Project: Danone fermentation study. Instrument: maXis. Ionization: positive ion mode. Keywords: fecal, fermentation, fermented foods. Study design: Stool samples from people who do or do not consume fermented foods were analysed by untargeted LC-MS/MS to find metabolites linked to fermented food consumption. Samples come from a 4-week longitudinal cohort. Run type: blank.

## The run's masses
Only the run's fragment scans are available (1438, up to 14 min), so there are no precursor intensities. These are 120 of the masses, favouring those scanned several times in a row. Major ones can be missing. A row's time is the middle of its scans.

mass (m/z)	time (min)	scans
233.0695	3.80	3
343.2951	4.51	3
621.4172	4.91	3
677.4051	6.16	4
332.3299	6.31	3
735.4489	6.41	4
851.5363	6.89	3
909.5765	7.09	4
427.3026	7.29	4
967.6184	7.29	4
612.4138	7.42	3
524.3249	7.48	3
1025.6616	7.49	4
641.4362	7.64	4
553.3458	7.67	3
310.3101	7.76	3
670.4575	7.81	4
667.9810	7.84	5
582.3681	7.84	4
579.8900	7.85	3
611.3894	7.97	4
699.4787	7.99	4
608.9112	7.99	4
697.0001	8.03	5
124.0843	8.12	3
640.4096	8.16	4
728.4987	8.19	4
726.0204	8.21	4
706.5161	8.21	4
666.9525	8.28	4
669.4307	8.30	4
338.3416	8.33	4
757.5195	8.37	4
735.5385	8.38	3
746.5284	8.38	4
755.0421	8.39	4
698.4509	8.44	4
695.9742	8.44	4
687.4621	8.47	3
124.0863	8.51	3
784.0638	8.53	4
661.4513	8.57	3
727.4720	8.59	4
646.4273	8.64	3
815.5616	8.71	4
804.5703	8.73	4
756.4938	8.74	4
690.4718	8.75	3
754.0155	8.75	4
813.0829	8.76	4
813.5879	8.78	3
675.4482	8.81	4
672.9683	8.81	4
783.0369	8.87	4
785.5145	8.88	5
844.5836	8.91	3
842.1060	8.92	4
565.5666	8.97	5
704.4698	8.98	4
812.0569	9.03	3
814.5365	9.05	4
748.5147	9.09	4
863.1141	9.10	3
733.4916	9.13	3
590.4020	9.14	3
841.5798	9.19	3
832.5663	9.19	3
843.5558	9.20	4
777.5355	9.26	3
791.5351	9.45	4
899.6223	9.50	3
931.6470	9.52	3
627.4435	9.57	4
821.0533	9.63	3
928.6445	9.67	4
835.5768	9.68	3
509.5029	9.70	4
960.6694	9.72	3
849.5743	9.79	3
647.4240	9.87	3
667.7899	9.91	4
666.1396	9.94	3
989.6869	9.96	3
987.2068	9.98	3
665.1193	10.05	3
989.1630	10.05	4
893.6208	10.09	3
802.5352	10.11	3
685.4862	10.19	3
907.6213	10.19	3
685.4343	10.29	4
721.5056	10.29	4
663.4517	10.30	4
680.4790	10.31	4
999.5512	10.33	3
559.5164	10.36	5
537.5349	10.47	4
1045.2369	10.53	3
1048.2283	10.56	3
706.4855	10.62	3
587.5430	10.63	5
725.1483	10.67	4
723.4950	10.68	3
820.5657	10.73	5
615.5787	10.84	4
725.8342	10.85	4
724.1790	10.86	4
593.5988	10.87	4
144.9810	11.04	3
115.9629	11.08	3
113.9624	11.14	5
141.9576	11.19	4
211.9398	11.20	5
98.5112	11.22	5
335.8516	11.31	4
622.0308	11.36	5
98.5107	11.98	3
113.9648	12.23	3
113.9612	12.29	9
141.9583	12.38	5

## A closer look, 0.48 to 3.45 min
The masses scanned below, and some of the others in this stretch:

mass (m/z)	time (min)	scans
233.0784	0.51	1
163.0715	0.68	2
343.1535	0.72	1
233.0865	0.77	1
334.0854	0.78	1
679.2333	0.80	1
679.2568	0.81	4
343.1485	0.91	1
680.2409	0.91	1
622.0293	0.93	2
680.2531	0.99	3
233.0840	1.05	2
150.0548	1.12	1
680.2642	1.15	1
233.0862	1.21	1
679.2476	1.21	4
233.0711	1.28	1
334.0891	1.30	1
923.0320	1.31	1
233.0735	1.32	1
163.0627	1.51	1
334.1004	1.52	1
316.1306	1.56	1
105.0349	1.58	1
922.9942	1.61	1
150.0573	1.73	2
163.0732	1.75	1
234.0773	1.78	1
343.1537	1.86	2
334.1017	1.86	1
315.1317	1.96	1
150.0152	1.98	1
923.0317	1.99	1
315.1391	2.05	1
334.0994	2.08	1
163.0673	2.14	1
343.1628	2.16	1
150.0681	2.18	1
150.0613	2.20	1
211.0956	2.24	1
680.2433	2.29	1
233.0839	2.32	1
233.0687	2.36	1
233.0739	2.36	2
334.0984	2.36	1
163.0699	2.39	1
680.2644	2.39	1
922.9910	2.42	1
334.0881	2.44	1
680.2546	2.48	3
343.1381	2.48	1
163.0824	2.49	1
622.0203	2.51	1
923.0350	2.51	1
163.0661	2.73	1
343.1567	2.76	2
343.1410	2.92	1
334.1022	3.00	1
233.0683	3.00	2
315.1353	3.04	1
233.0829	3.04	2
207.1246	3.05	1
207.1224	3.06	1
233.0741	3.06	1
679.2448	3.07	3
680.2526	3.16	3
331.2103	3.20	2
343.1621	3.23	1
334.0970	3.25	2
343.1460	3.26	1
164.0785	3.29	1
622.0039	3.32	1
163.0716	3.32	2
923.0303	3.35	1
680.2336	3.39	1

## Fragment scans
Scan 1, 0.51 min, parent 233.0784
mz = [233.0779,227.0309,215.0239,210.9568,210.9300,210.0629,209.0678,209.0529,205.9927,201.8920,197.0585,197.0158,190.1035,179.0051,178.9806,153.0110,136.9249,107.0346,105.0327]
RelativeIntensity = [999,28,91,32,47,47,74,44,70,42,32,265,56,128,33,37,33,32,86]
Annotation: Best ion formula, uncertain: C11H14NaO4+. A better scan would help confirm this.

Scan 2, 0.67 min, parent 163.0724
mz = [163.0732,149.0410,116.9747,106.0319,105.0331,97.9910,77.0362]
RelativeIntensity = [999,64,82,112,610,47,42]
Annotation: Best ion formula, uncertain: C8H12NaO2+. A better scan would help confirm this.

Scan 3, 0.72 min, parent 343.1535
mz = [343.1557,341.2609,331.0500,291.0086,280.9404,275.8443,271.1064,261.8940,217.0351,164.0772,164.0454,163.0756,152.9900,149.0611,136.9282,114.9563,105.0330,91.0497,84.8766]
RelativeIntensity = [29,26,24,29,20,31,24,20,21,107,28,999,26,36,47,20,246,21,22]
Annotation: [M+H]+ of C20H22O5; probably Di(propylene glycol) dibenzoate, CC(COCC(C)OC(=O)c1ccccc1)OC(=O)c1ccccc1 or a near isomer. A better scan would help confirm this. (p = 0.72).
Peak formulas, by exact mass: 105.0330 C7H5O+ | 163.0756 C10H11O2+ loss of C10H12O3 | 343.1557 C20H23O5+ (precursor)
Candidates for C20H22O5 [M+H]+, with the chance of each: 0.40 Di(propylene glycol) dibenzoate, CC(COCC(C)OC(=O)c1ccccc1)OC(=O)c1ccccc1 | 0.09 2-(2-benzoyloxypropoxy)propyl benzoate, CC(COC(=O)c1ccccc1)OCC(C)OC(=O)c1ccccc1 | 0.08 3-(3-benzoyloxypropoxy)propyl benzoate, O=C(OCCCOCCCOC(=O)c1ccccc1)c1ccccc1 | 0.07 2-(1-benzoyloxypropan-2-yloxy)propyl benzoate, CC(COC(=O)c1ccccc1)OC(C)COC(=O)c1ccccc1 | 0.36 none of these

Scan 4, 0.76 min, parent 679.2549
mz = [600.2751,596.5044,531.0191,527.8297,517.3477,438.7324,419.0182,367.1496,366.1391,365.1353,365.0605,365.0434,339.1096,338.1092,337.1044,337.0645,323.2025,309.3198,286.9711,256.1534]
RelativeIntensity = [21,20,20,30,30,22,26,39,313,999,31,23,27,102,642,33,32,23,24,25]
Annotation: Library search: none. Ranked ion formulas (unconfirmed): C28H43N2O17+, score 0.11.

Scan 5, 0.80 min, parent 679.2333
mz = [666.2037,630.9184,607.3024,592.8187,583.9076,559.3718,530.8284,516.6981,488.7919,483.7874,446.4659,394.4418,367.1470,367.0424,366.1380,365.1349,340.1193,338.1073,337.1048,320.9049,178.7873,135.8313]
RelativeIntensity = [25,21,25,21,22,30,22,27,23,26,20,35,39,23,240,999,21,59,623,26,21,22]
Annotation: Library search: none. Ranked ion formulas (unconfirmed): C22H49O19P2+, score 0.14.

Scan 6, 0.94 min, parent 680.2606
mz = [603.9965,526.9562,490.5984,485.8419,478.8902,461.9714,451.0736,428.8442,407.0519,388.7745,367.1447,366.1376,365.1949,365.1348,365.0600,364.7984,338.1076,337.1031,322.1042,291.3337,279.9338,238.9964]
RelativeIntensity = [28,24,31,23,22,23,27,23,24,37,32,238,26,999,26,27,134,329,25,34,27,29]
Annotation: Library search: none. Ranked ion formulas (unconfirmed): C38H38N3O9+, score 0.08.

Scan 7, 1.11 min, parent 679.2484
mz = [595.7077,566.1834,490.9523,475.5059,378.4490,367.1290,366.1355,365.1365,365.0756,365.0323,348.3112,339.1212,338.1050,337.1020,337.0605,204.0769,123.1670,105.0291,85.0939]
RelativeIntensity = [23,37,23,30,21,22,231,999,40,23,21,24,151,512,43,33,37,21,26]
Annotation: Best ion formula, uncertain: C35H35N8O5S+. A better scan would help confirm this. (p = 0.68).
Candidates for C35H34N8O5S [M+H]+, with the chance of each: 0.19 [C-]#[N+]C(=Cc1cc2c(s1)-c1ccc(N(C)CCOC(=O)NCc3ccc(COc4nc(N)nc5nc[nH]c45)cc3)cc1C2(C)C)C(=O)OC | 0.11 COC(=O)C(C#N)=Cc1cc2c(s1)-c1ccc(N(C)CCOC(=O)NCc3ccc(COc4nc(N)nc5nc[nH]c45)cc3)cc1C2(C)C | 0.70 none of these

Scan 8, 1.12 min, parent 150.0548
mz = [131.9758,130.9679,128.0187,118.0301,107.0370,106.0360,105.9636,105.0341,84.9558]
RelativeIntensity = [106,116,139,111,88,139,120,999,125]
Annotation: The ion is C8H8NO2+. A better scan would help confirm this. (p = 0.96).
Peak formulas, by exact mass: 105.0341 C7H5O+ loss of CH3NO

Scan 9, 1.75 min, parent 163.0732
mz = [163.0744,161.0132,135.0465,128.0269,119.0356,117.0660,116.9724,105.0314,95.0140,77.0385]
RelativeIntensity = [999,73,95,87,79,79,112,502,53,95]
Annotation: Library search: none. Formula: undetermined.

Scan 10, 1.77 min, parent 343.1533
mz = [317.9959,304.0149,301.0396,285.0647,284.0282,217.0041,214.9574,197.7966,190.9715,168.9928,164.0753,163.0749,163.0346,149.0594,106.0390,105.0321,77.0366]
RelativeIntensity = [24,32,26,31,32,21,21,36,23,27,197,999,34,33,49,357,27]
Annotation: [M+H]+ of C20H22O5; a weak lead is Di(propylene glycol) dibenzoate, CC(COCC(C)OC(=O)c1ccccc1)OC(=O)c1ccccc1 or something close to it. A better scan would help confirm this. (p = 0.69).
Peak formulas, by exact mass: 163.0749 C10H11O2+ loss of C10H12O3
Candidates for C20H22O5 [M+H]+, with the chance of each: 0.45 Di(propylene glycol) dibenzoate, CC(COCC(C)OC(=O)c1ccccc1)OC(=O)c1ccccc1 | 0.08 2-(2-benzoyloxypropoxy)propyl benzoate, CC(COC(=O)c1ccccc1)OCC(C)OC(=O)c1ccccc1 | 0.07 3-(3-benzoyloxypropoxy)propyl benzoate, O=C(OCCCOCCCOC(=O)c1ccccc1)c1ccccc1 | 0.40 none of these

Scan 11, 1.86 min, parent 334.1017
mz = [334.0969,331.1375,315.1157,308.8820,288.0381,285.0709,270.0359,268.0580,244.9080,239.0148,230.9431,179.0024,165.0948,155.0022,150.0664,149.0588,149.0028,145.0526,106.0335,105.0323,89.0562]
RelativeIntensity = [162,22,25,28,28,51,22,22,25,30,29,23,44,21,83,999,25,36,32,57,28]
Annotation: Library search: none. Ranked ion formulas (unconfirmed): C16H17FN3O2S+, score 0.28.

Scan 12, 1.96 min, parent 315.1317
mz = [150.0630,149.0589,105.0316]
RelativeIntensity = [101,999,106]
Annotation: Best ion formula, uncertain: C15H20N2NaO4+. Another ion of the same compound would help confirm this. (p = 0.63).
Peak formulas, by exact mass: 105.0316 C5H6NaO+ | 149.0589 C9H9O2+ loss of C6H11N2NaO2

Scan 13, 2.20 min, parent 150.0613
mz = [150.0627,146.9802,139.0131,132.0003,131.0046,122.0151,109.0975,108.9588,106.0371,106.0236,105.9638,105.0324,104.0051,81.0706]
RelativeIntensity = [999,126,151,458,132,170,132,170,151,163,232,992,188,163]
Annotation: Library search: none. Formula: undetermined.

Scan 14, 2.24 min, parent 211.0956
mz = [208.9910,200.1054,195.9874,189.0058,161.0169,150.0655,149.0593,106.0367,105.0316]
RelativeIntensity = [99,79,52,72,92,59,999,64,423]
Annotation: [M+H]+ of C11H14O4; best candidate, uncertain: 2-(2-Hydroxyethoxy)ethyl benzoate, O=C(OCCOCCO)c1ccccc1. A better scan would help confirm this. (p = 0.68).
Peak formulas, by exact mass: 149.0593 C9H9O2+ loss of C2H6O2
Candidates for C11H14O4 [M+H]+, with the chance of each: 0.68 2-(2-Hydroxyethoxy)ethyl benzoate, O=C(OCCOCCO)c1ccccc1 | 0.32 none of these

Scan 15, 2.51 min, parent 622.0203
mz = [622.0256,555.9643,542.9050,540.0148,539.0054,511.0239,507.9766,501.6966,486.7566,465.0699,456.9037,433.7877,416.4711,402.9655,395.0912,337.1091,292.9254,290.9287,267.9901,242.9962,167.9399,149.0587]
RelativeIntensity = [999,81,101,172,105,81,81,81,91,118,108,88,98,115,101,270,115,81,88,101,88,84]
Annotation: Reads as inorganic or metal-containing ion. (p = 0.65)

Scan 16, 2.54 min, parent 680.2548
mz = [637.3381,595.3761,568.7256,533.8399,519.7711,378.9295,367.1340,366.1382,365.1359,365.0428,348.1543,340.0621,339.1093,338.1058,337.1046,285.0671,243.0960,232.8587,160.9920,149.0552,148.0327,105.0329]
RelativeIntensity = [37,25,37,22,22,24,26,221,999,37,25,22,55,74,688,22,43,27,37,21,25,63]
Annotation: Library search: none. Ranked ion formulas (unconfirmed): C32H42NO15+, score 0.42.

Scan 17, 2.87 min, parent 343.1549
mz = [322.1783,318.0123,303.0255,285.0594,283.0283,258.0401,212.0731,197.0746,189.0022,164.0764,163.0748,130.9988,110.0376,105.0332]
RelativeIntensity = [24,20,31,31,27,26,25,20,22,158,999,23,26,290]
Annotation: [M+H]+ of C20H22O5; a weak lead is Di(propylene glycol) dibenzoate, CC(COCC(C)OC(=O)c1ccccc1)OC(=O)c1ccccc1 or something close to it. A better scan would help confirm this. (p = 0.65).
Peak formulas, by exact mass: 105.0332 C7H5O+ | 163.0748 C10H11O2+ loss of C10H12O3
Candidates for C20H22O5 [M+H]+, with the chance of each: 0.42 Di(propylene glycol) dibenzoate, CC(COCC(C)OC(=O)c1ccccc1)OC(=O)c1ccccc1 | 0.07 2-(2-benzoyloxypropoxy)propyl benzoate, CC(COC(=O)c1ccccc1)OCC(C)OC(=O)c1ccccc1 | 0.06 3-(3-benzoyloxypropoxy)propyl benzoate, O=C(OCCCOCCCOC(=O)c1ccccc1)c1ccccc1 | 0.45 none of these

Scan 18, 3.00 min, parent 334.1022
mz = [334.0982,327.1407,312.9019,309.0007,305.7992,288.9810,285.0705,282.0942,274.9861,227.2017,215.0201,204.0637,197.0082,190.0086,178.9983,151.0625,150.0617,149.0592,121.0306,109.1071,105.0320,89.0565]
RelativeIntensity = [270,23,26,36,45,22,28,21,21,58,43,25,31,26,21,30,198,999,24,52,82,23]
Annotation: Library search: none. Ranked ion formulas (unconfirmed): C16H17FN3O2S+, score 0.33.

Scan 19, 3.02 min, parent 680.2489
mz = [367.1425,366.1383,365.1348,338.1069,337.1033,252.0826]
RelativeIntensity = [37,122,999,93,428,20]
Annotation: Best ion formula, uncertain: C35H35N8O5S+. What was isolated is the M+1 isotope of that ion. (p = 0.67)

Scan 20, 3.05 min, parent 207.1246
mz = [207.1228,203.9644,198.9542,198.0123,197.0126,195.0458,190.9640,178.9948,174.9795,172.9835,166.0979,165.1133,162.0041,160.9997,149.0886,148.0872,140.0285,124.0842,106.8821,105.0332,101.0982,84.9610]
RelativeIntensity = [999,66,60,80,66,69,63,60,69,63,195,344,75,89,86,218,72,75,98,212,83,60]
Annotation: Best ion formula, uncertain: C10H15N4O+. A better scan would help confirm this.

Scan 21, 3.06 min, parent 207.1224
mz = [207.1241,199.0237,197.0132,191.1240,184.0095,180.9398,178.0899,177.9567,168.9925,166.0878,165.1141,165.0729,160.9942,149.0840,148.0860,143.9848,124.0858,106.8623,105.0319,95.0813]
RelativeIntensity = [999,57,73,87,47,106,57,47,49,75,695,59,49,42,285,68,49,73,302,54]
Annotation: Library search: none. Formula: undetermined. Small ions: 148.0860 C8H10N3+, 124.0858 C6H10N3+.

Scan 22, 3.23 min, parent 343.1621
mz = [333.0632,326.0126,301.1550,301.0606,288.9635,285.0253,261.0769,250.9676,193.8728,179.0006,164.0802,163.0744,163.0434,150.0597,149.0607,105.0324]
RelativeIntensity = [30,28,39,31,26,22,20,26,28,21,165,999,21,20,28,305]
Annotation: Best ion formula, uncertain: C17H24N2NaO4+. A better scan would help confirm this. (p = 0.81).
Peak formulas, by exact mass: 105.0324 C7H5O+ | 163.0744 C10H11O2+ loss of C7H13N2NaO2

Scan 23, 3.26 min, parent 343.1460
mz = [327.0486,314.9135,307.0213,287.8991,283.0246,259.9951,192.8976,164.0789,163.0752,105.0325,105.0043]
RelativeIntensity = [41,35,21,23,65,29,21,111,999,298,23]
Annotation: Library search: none. Ranked ion formulas (unconfirmed): C21H24ClO2+, score 0.10.

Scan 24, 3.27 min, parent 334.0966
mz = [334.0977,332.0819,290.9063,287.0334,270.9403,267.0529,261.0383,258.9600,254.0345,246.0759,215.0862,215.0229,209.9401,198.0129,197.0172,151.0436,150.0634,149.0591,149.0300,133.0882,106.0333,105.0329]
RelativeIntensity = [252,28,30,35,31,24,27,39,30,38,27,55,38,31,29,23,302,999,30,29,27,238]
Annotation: Best ion formula, uncertain: C22H12N3O+. May be an in-source fragment.

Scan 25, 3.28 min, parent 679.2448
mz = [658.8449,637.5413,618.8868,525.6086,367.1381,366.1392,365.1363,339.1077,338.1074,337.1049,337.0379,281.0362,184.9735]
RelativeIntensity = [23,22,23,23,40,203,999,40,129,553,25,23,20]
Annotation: Best ion formula, uncertain: C35H35N8O5S+. A better scan would help confirm this. (p = 0.69).
Candidates for C35H34N8O5S [M+H]+, with the chance of each: 0.22 [C-]#[N+]C(=Cc1cc2c(s1)-c1ccc(N(C)CCOC(=O)NCc3ccc(COc4nc(N)nc5nc[nH]c45)cc3)cc1C2(C)C)C(=O)OC | 0.10 COC(=O)C(C#N)=Cc1cc2c(s1)-c1ccc(N(C)CCOC(=O)NCc3ccc(COc4nc(N)nc5nc[nH]c45)cc3)cc1C2(C)C | 0.68 none of these

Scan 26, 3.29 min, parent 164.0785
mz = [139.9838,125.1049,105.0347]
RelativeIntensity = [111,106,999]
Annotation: Best ion formula, uncertain: C10H11O2+. What was isolated is the M+1 isotope of that ion.

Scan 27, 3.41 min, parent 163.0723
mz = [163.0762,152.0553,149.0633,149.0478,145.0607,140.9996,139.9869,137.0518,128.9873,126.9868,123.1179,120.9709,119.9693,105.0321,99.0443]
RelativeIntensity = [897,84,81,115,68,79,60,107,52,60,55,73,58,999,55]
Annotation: Best ion formula, uncertain: C10H11O2+.

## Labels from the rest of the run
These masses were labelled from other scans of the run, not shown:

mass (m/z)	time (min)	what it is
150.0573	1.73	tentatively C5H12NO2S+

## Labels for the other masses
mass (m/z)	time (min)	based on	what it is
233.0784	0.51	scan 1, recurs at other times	tentatively C11H14NaO4+ (perhaps background, or a peak's tail)
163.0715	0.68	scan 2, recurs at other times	tentatively C8H12NaO2+ (perhaps background, or a peak's tail)
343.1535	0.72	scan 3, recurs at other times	likely Di(propylene glycol) dibenzoate or an isomer, C20H22O5 [M+H]+, usually a lab contaminant (perhaps background, or a peak's tail)
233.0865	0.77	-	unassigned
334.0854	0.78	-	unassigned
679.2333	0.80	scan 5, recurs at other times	unassigned (perhaps background, or a peak's tail)
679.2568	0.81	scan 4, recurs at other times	unassigned (perhaps background, or a peak's tail)
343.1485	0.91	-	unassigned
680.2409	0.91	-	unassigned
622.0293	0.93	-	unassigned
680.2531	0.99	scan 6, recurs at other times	unassigned (perhaps background, or a peak's tail)
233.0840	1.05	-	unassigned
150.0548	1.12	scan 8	probably C8H8NO2+
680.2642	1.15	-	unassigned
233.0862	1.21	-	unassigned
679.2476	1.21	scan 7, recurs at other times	tentatively C35H35N8O5S+ (perhaps background, or a peak's tail)
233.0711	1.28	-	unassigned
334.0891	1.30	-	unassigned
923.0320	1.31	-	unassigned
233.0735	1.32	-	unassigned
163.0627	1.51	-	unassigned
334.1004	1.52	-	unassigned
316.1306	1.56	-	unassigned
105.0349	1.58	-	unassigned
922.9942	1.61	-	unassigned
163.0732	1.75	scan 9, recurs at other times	unassigned (perhaps background, or a peak's tail)
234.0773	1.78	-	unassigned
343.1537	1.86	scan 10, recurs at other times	tentatively Di(propylene glycol) dibenzoate or an isomer, C20H22O5 [M+H]+, usually a lab contaminant (perhaps background, or a peak's tail)
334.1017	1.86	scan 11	unassigned
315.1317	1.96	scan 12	tentatively C15H20N2NaO4+
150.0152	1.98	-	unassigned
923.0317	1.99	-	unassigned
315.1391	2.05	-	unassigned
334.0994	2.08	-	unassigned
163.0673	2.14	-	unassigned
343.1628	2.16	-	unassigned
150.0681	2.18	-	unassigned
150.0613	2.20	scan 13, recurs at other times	unassigned (perhaps background, or a peak's tail)
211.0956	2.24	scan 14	tentatively 2-(2-Hydroxyethoxy)ethyl benzoate, C11H14O4 [M+H]+, usually a lab contaminant
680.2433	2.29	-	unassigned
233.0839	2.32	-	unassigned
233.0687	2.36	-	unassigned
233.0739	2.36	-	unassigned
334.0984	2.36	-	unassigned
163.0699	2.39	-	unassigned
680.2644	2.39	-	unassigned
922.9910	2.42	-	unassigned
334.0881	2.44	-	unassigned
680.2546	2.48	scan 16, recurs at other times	unassigned (perhaps background, or a peak's tail)
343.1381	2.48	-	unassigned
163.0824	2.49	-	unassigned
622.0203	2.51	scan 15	probably an inorganic or metal-containing ion
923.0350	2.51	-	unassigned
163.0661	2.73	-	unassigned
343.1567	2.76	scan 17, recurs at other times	tentatively Di(propylene glycol) dibenzoate or an isomer, C20H22O5 [M+H]+, usually a lab contaminant (perhaps background, or a peak's tail)
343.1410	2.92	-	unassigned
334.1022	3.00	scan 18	unassigned
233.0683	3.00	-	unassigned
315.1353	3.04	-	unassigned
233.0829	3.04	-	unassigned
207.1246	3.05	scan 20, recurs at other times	tentatively C10H15N4O+ (perhaps background, or a peak's tail)
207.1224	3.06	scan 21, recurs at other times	unassigned (perhaps background, or a peak's tail)
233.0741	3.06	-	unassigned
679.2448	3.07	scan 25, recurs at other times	tentatively C35H35N8O5S+ (perhaps background, or a peak's tail)
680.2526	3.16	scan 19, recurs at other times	perhaps an isotope peak of C35H35N8O5S+ (perhaps background, or a peak's tail)
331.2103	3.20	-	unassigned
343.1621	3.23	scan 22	tentatively C17H24N2NaO4+
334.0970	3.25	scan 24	tentatively C22H12N3O+
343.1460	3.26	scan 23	unassigned
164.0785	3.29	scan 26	perhaps an isotope peak of C10H11O2+
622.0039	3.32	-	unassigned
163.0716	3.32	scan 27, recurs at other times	tentatively C10H11O2+ (perhaps background, or a peak's tail)
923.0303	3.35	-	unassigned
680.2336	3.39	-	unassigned